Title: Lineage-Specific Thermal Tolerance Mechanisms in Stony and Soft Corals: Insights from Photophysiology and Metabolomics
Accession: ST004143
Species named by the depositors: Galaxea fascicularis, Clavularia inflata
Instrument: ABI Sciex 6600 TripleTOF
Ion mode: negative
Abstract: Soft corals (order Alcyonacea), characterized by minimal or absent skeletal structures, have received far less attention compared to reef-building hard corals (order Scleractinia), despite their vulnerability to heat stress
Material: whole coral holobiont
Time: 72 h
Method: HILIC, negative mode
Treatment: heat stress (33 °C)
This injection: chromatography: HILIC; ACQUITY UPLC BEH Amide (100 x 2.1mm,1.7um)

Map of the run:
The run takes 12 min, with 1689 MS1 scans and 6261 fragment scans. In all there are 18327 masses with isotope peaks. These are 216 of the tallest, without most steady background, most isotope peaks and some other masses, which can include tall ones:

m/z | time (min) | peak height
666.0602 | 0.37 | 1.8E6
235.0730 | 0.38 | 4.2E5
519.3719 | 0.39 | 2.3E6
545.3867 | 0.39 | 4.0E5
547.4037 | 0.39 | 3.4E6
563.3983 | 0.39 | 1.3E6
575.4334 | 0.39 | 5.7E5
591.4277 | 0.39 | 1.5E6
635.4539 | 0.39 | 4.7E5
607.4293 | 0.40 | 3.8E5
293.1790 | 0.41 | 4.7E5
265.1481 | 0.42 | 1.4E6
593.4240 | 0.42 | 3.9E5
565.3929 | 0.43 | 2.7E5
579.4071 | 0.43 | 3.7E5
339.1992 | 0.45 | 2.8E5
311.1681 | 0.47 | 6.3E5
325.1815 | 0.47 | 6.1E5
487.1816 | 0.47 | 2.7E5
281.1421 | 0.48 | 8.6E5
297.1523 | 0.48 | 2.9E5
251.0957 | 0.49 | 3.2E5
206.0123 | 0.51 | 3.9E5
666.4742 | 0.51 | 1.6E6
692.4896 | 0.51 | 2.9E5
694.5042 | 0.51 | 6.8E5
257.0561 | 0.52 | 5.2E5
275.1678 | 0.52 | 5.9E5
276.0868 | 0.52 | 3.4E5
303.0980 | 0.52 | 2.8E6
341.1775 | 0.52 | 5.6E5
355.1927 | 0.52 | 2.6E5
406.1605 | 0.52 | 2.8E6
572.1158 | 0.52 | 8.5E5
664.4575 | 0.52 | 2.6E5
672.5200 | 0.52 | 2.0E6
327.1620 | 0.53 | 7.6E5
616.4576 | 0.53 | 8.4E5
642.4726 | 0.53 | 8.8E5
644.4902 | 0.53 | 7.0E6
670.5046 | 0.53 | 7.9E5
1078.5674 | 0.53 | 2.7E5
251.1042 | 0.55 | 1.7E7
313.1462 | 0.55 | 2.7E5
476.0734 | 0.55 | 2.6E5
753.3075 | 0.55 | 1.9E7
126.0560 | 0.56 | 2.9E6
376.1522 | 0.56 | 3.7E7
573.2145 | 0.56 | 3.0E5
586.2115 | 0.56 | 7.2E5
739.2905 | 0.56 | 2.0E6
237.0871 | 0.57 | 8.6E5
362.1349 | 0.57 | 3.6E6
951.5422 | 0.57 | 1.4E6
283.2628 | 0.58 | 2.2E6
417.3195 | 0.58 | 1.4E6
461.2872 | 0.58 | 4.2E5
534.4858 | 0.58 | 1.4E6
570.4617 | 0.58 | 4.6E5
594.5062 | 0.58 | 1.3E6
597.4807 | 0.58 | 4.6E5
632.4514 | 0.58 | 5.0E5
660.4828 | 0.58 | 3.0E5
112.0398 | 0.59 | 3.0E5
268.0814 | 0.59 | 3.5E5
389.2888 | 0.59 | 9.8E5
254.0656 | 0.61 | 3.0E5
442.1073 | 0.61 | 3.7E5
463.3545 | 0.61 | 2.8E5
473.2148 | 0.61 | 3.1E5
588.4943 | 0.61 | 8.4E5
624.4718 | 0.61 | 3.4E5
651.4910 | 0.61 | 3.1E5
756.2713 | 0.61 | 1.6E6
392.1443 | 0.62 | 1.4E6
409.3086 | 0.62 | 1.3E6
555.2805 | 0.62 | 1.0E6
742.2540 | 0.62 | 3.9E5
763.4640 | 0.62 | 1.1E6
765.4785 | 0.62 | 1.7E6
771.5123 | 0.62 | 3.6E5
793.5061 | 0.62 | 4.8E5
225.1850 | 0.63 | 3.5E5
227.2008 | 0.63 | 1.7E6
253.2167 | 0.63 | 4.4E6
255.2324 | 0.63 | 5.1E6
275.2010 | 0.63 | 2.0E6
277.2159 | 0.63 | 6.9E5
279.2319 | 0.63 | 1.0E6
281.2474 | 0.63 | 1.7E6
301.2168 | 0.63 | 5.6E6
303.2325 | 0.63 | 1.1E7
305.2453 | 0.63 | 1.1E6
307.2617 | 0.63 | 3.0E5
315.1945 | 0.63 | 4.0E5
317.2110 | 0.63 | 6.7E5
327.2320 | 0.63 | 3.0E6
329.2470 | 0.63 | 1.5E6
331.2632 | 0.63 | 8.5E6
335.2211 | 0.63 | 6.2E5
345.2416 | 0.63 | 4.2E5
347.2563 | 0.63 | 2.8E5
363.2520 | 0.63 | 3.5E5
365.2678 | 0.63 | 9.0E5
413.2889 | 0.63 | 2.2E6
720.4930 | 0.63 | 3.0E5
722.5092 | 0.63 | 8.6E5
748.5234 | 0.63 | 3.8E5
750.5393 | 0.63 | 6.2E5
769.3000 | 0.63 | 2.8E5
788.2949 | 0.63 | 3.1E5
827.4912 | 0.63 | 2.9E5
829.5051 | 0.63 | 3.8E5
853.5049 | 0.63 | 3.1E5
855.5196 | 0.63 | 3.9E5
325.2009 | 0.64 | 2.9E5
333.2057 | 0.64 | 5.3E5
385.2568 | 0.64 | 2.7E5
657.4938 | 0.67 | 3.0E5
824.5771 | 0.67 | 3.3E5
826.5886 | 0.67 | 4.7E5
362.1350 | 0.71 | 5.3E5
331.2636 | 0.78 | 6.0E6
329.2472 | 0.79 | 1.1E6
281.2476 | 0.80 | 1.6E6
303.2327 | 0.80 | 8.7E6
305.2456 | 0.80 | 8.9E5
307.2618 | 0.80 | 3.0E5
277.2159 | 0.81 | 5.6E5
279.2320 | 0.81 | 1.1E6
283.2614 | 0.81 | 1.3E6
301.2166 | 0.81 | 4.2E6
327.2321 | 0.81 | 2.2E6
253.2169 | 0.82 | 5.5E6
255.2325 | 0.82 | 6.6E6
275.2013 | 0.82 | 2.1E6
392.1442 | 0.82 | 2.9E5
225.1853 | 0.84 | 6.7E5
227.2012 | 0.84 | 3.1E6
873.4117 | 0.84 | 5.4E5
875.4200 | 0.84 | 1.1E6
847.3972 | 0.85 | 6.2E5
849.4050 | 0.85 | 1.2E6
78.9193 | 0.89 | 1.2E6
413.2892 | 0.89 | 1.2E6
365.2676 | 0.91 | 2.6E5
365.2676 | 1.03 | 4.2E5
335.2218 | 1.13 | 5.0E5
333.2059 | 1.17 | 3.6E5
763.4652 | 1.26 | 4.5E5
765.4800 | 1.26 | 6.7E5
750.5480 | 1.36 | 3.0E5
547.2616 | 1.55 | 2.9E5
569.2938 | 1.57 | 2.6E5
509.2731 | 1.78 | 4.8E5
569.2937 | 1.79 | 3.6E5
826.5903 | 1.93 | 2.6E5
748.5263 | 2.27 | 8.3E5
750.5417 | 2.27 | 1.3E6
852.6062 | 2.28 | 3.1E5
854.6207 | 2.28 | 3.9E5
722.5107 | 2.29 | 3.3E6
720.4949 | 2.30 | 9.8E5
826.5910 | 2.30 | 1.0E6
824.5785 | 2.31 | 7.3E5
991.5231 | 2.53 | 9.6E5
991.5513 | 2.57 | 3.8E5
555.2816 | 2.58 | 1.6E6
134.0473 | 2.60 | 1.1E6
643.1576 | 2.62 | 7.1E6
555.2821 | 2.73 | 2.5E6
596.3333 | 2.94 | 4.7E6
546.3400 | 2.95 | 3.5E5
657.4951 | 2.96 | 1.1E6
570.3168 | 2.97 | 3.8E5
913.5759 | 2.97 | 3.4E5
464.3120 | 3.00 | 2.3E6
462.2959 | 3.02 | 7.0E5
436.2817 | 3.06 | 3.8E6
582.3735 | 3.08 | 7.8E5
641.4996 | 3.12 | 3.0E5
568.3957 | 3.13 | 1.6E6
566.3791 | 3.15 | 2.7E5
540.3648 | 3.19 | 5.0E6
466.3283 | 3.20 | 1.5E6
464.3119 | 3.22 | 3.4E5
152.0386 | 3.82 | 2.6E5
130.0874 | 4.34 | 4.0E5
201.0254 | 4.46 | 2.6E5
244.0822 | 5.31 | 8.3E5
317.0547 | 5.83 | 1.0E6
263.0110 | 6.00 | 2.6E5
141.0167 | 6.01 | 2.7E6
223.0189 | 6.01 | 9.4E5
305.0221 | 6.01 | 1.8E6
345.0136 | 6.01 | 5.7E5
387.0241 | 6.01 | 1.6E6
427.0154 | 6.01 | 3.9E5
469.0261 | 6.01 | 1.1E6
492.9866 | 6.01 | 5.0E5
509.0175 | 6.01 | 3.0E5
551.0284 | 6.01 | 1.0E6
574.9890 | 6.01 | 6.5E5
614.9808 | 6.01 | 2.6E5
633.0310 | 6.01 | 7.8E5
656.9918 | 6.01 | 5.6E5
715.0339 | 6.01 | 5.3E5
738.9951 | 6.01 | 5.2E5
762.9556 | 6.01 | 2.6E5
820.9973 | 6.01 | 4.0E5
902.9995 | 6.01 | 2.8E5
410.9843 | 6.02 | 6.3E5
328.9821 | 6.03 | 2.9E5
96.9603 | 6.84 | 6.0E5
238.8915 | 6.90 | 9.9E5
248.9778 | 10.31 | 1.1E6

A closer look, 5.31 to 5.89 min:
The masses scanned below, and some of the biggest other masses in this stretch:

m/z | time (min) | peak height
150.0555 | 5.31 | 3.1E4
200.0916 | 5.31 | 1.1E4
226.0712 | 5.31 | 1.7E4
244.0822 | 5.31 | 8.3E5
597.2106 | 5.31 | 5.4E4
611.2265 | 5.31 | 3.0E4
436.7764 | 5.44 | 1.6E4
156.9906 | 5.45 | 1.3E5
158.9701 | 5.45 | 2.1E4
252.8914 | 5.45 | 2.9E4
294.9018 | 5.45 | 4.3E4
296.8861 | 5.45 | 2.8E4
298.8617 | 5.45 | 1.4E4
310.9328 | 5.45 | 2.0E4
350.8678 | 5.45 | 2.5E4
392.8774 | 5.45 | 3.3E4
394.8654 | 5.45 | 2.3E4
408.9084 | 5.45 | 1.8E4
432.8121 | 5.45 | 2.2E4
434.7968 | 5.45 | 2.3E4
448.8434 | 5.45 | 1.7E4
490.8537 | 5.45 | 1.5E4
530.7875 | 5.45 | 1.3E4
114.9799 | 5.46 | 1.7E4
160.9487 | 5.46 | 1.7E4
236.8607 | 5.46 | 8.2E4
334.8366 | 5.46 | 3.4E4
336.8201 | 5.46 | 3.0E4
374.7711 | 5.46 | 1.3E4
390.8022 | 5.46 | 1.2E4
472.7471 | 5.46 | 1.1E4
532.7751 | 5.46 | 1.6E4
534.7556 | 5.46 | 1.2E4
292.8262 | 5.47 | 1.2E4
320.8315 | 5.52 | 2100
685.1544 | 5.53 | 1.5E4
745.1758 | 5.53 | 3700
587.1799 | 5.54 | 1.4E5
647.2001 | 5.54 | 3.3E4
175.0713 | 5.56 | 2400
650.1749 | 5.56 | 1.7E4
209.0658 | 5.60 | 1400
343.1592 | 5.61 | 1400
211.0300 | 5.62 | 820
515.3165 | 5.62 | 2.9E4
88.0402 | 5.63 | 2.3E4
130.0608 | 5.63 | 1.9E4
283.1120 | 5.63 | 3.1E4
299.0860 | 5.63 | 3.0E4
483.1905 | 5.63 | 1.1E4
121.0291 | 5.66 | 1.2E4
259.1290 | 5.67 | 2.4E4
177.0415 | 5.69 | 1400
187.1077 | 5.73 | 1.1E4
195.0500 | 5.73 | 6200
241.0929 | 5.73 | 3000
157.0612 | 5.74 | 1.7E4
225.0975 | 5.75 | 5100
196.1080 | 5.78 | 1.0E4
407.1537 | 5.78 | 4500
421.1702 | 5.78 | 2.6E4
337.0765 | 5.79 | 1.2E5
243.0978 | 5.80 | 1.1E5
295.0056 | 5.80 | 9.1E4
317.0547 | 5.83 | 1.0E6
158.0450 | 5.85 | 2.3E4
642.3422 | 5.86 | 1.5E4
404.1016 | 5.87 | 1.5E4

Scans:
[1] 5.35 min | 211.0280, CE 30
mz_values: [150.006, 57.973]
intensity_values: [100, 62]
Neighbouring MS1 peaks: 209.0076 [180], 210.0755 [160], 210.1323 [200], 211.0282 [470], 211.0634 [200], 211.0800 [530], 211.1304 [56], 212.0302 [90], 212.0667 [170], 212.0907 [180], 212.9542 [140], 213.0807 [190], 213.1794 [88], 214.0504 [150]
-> Ion formula C7H7N4O2S-; adduct and structure open. A better scan would help confirm this. Some main peaks are unassigned, so the spectrum may be mixed. The spectrum may be mixed.

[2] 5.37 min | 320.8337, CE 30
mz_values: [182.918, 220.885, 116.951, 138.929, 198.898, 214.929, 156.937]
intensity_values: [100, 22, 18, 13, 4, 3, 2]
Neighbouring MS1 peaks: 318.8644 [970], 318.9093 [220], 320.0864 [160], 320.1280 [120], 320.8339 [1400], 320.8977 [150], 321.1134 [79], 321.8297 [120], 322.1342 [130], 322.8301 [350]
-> Likely inorganic or metal-containing ion.

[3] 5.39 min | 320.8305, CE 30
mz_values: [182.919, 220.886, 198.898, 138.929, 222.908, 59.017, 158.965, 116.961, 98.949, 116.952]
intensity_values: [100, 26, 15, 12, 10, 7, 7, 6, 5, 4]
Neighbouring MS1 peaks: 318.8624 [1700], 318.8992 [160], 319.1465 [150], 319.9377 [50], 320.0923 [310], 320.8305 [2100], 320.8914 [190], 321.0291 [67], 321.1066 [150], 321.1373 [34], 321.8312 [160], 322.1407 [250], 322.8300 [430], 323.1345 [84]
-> Likely inorganic or metal-containing ion.

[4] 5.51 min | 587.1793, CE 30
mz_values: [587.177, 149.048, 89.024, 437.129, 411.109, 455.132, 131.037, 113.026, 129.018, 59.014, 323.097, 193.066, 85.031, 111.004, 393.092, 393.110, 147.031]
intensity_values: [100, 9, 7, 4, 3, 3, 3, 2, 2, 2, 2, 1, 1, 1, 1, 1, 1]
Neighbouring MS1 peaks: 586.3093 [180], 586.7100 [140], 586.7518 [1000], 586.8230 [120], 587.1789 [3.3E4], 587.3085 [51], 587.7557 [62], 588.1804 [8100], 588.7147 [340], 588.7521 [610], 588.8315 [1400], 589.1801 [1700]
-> Low-mass fragments fit 89.024 C3H5O3-, 59.014 C2H3O2-. Commonly read as 89.024 (lactate), though other structures fit.

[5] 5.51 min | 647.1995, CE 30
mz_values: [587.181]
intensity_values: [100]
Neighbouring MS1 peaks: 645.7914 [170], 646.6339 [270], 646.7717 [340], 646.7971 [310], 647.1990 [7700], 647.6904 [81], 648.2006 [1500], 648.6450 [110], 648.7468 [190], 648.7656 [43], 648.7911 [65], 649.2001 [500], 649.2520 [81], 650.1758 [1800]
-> Tentative composition C24H39O20-. This ion alone may not settle the call.
Peaks: 587.181 C22H35O18- (loss of C2H4O2)

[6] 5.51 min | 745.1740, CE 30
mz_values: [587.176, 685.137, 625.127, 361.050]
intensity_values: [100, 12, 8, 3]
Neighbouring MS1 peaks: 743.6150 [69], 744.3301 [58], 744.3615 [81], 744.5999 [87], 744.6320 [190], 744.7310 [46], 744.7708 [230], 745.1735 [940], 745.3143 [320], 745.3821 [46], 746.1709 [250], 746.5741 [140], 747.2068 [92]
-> Candidate ion formulas, none certain: C33H33N2O18- 0.19.

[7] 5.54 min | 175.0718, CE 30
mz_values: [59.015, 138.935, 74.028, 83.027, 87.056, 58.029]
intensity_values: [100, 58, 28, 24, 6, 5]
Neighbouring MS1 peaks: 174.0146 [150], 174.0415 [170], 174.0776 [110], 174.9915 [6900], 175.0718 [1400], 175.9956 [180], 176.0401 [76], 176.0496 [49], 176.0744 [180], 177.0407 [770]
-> Ion formula C6H11N2O4-; adduct and structure open. A better scan would help confirm this. Some main peaks are unassigned, so the spectrum may be mixed. The spectrum may be mixed.

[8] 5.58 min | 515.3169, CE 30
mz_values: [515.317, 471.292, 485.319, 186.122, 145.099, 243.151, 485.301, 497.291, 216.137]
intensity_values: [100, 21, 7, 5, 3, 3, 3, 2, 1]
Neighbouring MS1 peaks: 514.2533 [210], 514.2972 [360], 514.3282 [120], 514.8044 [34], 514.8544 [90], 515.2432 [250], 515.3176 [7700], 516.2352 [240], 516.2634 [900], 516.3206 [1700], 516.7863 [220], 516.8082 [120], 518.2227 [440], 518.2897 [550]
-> Tentative composition C23H43N6O7-.
Peaks: 145.099 C6H13N2O2- | 243.151 C15H19N2O- | 471.292 C21H39N6O6- (loss of C2H4O) | 515.317 precursor

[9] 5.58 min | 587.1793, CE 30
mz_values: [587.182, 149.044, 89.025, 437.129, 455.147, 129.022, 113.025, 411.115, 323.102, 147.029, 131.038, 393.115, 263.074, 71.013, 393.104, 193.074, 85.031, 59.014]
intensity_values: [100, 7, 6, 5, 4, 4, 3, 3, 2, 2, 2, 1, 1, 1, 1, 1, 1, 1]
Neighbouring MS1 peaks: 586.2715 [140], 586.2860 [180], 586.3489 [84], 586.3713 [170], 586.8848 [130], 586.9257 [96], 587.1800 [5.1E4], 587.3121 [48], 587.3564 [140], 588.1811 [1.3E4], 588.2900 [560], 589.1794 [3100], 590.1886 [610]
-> Elutes with scan 5, and the two masses fit one molecule, C22H36O18, as [M+CH3COO]- there and [M-H]- here. From this scan alone: Neutral losses: C12H20O10 to 263.074. Low-mass fragments fit 89.025 C3H5O3-, 71.013 C3H3O2-, 59.014 C2H3O2-. Commonly read as 89.025 (lactate), though other structures fit.

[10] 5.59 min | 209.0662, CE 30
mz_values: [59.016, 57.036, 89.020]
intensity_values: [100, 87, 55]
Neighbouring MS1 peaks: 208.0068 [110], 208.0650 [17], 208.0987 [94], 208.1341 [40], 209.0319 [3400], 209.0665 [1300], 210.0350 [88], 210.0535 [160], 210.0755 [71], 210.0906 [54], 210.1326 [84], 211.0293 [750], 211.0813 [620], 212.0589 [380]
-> Ion C7H13O7-, likely [M-H]- of C7H14O7; structure open. Some main peaks are unassigned, so the spectrum may be mixed. The spectrum may be mixed.

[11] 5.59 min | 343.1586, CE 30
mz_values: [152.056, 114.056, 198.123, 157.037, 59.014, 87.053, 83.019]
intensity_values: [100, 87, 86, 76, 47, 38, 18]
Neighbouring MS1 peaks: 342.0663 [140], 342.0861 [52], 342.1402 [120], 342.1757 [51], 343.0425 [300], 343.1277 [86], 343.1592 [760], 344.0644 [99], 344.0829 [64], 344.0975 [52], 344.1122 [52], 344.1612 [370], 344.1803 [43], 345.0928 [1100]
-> Low-mass fragments fit 114.056 C5H8NO2-, 59.014 C2H3O2-.

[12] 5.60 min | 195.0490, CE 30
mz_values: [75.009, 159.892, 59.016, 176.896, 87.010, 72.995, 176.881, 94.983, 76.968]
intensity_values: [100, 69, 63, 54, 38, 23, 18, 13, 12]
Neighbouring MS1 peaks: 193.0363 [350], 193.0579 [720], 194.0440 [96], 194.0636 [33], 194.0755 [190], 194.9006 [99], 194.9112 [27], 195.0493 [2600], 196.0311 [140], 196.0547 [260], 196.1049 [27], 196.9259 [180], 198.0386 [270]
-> Ion formula C6H11O7-; adduct and structure open. A better scan would help confirm this. Some main peaks are unassigned, so the spectrum may be mixed.

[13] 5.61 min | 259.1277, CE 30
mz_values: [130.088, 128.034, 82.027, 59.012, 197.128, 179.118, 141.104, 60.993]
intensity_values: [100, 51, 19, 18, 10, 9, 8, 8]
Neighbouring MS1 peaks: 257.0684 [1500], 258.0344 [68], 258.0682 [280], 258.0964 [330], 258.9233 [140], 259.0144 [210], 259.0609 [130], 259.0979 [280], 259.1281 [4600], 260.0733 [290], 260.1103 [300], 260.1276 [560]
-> Ion formula C11H19N2O5-; adduct and structure open. Class: Carboxylic acids and derivatives.
Peaks: 60.993 CHO3- | 130.088 C6H12NO2- | 179.118 C10H15N2O- (loss of CH4O4) | 197.128 C10H17N2O2- (loss of CH2O3)

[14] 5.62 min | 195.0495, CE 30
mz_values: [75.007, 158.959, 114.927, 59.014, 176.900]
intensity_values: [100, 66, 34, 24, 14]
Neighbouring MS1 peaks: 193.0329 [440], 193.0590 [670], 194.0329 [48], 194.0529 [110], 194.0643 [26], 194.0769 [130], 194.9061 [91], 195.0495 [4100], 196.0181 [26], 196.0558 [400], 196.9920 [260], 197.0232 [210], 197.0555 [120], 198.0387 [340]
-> Ion formula C6H11O7-; adduct and structure open. A better scan would help confirm this.

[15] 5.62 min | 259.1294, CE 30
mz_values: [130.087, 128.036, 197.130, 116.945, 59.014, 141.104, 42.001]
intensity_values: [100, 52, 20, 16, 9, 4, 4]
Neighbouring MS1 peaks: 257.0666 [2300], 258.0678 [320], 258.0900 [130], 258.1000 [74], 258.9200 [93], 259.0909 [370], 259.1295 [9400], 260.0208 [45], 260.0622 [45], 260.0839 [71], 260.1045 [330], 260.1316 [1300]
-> Ion formula C11H19N2O5-; adduct and structure open.
Peaks: 59.014 C2H3O2- | 128.036 C5H6NO3- | 130.087 C6H12NO2- | 197.130 C10H17N2O2- (loss of CH2O3)

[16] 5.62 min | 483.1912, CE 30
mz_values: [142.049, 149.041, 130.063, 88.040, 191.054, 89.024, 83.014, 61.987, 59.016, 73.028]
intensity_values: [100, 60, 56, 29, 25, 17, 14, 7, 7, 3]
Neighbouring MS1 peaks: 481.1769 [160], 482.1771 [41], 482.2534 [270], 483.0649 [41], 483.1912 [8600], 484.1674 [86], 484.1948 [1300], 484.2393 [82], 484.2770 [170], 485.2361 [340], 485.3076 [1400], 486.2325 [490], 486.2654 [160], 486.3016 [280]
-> Low-mass fragments fit 89.024 C3H5O3-, 88.040 C3H6NO2-, 83.014 C4H3O2-. Commonly read as 89.024 (lactate), though other structures fit.

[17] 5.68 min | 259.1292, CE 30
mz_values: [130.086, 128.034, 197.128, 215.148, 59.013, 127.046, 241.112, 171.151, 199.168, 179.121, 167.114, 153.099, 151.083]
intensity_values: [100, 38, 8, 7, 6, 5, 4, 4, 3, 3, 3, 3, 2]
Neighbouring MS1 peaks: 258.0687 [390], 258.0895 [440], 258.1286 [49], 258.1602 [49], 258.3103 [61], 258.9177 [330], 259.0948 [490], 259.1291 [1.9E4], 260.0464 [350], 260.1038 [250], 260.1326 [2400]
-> Ion formula C11H19N2O5-; adduct and structure open. A better scan would help confirm this.

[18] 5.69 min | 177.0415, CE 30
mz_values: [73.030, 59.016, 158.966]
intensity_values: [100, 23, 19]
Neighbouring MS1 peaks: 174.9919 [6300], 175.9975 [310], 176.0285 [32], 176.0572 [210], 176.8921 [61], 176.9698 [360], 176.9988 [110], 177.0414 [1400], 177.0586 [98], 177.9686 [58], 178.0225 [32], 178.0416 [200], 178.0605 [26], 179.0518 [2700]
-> Tentative composition C7H5N4O2-.

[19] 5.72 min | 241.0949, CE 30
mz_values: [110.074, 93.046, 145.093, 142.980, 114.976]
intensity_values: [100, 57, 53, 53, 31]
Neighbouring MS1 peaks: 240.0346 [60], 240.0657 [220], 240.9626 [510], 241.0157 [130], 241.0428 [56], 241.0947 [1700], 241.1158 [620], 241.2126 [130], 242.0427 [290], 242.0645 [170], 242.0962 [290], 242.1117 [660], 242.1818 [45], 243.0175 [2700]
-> Tentatively Ser-His, NC(CO)C(=O)NC(Cc1cnc[nH]1)C(=O)O or a related isomer (C9H14N4O4, [M-H]-). A better scan would help confirm this.
Peaks: 93.046 C5H5N2-
Ranked candidates: Ser-His, NC(CO)C(=O)NC(Cc1cnc[nH]1)C(=O)O as [M-H]-: 24% | 2-acetamido-3-(1H-imidazol-5-yl)propanamide, CC(=O)NC(Cc1cnc[nH]1)C(N)=O as [M+HCOO]-: 7% | Nt-Histidinylalanine, NC(Cc1cn(CC(N)C(=O)O)cn1)C(=O)O as [M-H]-: 5% | not listed: 64%

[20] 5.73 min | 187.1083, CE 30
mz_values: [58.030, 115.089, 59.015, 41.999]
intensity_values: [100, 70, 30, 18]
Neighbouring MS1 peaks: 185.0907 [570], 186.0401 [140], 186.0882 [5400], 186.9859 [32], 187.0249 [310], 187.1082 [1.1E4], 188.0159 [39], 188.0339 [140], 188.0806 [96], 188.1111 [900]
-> Ion C8H15N2O3-, likely [M-H]- of C8H16N2O3; structure open. Class: Carboxylic acids and derivatives.
Peaks: 41.999 CNO- | 58.030 C2H4NO- | 59.015 C2H3O2-
Ranked candidates for C8H16N2O3 [M-H]-: 3-(3-acetamidopropylamino)propanoic acid, CC(=O)NCCCNCCC(=O)O: 39% | N-alpha-acetyllysine, CC(=O)NC(CCCCN)C(=O)O: 5% | not listed: 56%

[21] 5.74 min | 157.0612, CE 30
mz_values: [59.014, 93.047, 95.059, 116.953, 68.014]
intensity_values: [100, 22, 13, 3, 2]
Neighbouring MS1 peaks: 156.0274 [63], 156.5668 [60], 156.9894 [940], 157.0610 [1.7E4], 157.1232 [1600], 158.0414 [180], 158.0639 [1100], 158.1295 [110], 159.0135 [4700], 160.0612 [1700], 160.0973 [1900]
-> Ion formula C6H9N2O3-; adduct and structure open.
Peaks: 59.014 C2H3O2- (loss of C4H6N2O)
Ranked candidates for C6H10N2O3 [M-H]-: 5-hydroxyectoine, CC1=NC(C(=O)O)C(O)CN1: 26% | 5-hydroxyiminopiperidine-2-carboxylic acid, O=C(O)C1CCC(=NO)CN1: 9% | 2-(3-oxopiperazin-2-yl)acetic acid, O=C(O)CC1NCCNC1=O: 6% | not listed: 59%

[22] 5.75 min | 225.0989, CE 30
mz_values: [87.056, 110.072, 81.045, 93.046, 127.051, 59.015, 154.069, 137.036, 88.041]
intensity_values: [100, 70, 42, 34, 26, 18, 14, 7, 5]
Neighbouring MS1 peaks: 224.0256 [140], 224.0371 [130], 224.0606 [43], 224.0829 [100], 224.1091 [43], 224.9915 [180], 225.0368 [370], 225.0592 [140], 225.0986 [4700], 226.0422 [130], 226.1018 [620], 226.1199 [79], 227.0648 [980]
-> Ion C9H13N4O3-, likely [M-H]- of C9H14N4O3; structure open. Class: Carboxylic acids and derivatives.
Peaks: 59.015 C2H3O2- | 81.045 C4H5N2- | 87.056 C3H7N2O- | 88.041 C3H6NO2- | 93.046 C5H5N2- | 110.072 C5H8N3- | 127.051 C5H7N2O2- (loss of C4H6N2O) | 137.036 C6H5N2O2- (loss of C3H8N2O)
Ranked candidates for C9H14N4O3 [M-H]-: Alanylhistidine, CC(N)C(=O)NC(Cc1cnc[nH]1)C(=O)O: 42% | Carnosine, NCCC(=O)NC(Cc1cnc[nH]1)C(=O)O: 34% | not listed: 24%

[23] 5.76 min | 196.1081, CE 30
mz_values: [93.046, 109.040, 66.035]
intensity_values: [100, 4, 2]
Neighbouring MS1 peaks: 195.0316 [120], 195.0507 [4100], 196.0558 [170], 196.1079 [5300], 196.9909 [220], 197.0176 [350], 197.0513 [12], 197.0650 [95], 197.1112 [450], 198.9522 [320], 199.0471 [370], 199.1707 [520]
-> Ion C9H14N3O2-, likely [M-H]- of C9H15N3O2; structure open. Class: Carboxylic acids and derivatives.
Peaks: 93.046 C5H5N2-
Ranked candidates for C9H15N3O2 [M-H]-: Hercynine, C[N+](C)(C)C(Cc1cnc[nH]1)C(=O)[O-]: 45% | 3-(1H-imidazol-5-yl)-2-(propylamino)propanoic acid, CCCNC(Cc1cnc[nH]1)C(=O)O: 3% | not listed: 52%

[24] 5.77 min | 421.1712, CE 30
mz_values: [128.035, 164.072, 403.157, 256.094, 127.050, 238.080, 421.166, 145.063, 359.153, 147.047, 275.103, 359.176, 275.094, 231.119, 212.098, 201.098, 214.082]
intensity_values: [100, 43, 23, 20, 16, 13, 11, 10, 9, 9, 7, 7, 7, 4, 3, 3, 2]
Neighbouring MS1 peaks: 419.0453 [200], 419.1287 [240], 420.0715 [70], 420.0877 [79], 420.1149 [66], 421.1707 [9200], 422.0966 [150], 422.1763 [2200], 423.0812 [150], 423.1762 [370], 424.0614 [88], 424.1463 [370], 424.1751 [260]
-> Ion formula C19H25N4O7-; adduct and structure open.
Peaks: 127.050 C5H7N2O2- | 128.035 C5H6NO3- | 145.063 C5H9N2O3- | 164.072 C9H10NO2- | 256.094 C10H14N3O5- | 275.094 C16H11N4O- | 275.103 C14H15N2O4-

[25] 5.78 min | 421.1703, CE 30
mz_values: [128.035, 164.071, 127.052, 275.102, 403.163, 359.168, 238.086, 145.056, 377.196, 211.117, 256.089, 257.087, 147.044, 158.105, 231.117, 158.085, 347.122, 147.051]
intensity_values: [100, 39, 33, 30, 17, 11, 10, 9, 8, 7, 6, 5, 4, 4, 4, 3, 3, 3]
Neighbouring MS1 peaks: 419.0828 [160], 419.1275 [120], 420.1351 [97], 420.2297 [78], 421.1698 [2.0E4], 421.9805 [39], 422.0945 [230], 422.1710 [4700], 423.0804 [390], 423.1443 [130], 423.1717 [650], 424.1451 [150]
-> Ion C19H25N4O7-, likely [M-H]- of C19H26N4O7; structure open.
Peaks: 127.052 C5H7N2O2- | 128.035 C5H6NO3- | 147.044 C9H7O2- | 164.071 C9H10NO2- | 238.086 C15H12NO2- | 257.087 C9H13N4O5- | 275.102 C14H15N2O4- | 403.163 C19H23N4O6- (loss of H2O)
Ranked candidates for C19H26N4O7 [M-H]-: Gln-Glu-Phe, NC(=O)CCC(N)C(=O)NC(CCC(=O)O)C(=O)NC(Cc1ccccc1)C(=O)O: 45% | not listed: 55%

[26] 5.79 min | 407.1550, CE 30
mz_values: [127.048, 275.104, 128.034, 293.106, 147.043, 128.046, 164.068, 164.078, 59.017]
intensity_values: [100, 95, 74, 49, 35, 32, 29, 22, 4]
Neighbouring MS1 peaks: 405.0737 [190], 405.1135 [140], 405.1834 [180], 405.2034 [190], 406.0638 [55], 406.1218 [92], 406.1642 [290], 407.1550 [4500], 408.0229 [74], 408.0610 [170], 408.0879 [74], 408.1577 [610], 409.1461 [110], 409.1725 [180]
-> Ion formula C18H23N4O7-; adduct and structure open.
Peaks: 128.034 C5H6NO3- | 128.046 C4H6N3O2- | 147.043 C7H5N3O-• | 164.068 C4H10N3O4- | 275.104 C14H15N2O4-

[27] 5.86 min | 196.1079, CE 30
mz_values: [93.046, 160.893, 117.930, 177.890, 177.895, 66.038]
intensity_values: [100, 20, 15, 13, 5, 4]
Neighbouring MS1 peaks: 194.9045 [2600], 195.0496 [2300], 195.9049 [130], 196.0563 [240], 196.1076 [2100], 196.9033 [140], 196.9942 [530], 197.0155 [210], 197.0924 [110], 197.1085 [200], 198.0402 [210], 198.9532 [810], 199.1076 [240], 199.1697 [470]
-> Ion C9H14N3O2-, likely [M-H]- of C9H15N3O2; structure open. A better scan would help confirm this.
Peaks: 93.046 C5H5N2-

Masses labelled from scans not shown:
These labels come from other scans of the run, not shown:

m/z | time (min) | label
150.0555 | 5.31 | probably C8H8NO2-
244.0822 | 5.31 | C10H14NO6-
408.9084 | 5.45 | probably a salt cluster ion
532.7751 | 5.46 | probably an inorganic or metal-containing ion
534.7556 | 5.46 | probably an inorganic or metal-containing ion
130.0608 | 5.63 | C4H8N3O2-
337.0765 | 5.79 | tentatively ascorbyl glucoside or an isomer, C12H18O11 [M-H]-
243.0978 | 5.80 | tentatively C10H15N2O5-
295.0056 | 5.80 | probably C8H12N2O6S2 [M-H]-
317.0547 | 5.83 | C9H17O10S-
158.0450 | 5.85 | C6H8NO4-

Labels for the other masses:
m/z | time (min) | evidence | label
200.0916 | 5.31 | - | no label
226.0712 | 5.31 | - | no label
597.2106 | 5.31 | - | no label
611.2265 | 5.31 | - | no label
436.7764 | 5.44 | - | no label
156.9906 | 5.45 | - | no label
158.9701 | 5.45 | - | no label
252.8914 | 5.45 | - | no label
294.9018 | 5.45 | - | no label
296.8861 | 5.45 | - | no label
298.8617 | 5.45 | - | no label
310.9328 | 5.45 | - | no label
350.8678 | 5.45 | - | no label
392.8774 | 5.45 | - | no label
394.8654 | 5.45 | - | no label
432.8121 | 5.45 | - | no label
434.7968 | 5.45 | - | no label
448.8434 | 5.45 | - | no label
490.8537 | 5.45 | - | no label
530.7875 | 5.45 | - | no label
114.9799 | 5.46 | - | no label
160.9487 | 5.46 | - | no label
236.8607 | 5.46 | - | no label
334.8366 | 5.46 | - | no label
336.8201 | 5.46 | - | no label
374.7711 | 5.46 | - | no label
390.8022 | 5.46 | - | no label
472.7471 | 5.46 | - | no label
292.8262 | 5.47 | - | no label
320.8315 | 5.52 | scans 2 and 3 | probably an inorganic or metal-containing ion
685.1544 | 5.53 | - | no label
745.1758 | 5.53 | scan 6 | no label
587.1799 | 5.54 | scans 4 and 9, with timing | probably [M-H]- of the molecule that gives 647.2001 (tentatively C22H36O18)
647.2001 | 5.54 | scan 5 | tentatively C24H39O20-, which with 587.1799 and 650.1749 fits [M+CH3COO]- of C22H36O18
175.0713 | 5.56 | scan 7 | probably C6H11N2O4- (the spectrum may be mixed)
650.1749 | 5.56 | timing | probably [M+NO3]- of the molecule that gives 647.2001 (tentatively C22H36O18)
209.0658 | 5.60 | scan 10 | probably C7H14O7 [M-H]- (the spectrum may be mixed)
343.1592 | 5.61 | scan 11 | no label
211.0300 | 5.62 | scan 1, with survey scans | probably an isotope peak of 209.0321, and not the ion that its scan alone suggests
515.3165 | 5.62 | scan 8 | tentatively C23H43N6O7-
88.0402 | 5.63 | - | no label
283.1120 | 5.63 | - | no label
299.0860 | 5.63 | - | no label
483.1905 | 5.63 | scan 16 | no label
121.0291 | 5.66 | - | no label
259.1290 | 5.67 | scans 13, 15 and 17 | C11H19N2O5-
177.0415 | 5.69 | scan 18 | tentatively C7H5N4O2-
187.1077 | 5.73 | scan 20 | probably C8H16N2O3 [M-H]-
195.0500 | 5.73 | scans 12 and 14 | probably C6H11O7- (the spectrum may be mixed)
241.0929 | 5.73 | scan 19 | tentatively Ser-His or an isomer, C9H14N4O4 [M-H]-
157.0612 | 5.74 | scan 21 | C6H9N2O3-
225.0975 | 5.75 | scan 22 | probably C9H14N4O3 [M-H]-
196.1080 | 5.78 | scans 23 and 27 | probably C9H15N3O2 [M-H]-
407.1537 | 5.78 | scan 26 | C18H23N4O7-
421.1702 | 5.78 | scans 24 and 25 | probably C19H26N4O7 [M-H]-
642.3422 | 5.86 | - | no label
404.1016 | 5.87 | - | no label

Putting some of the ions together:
- At 5.54 min, 3 masses probably come from one molecule, C22H36O18: 647.2001 [M+CH3COO]-, 587.1799 [M-H]- and 650.1749 [M+NO3]-.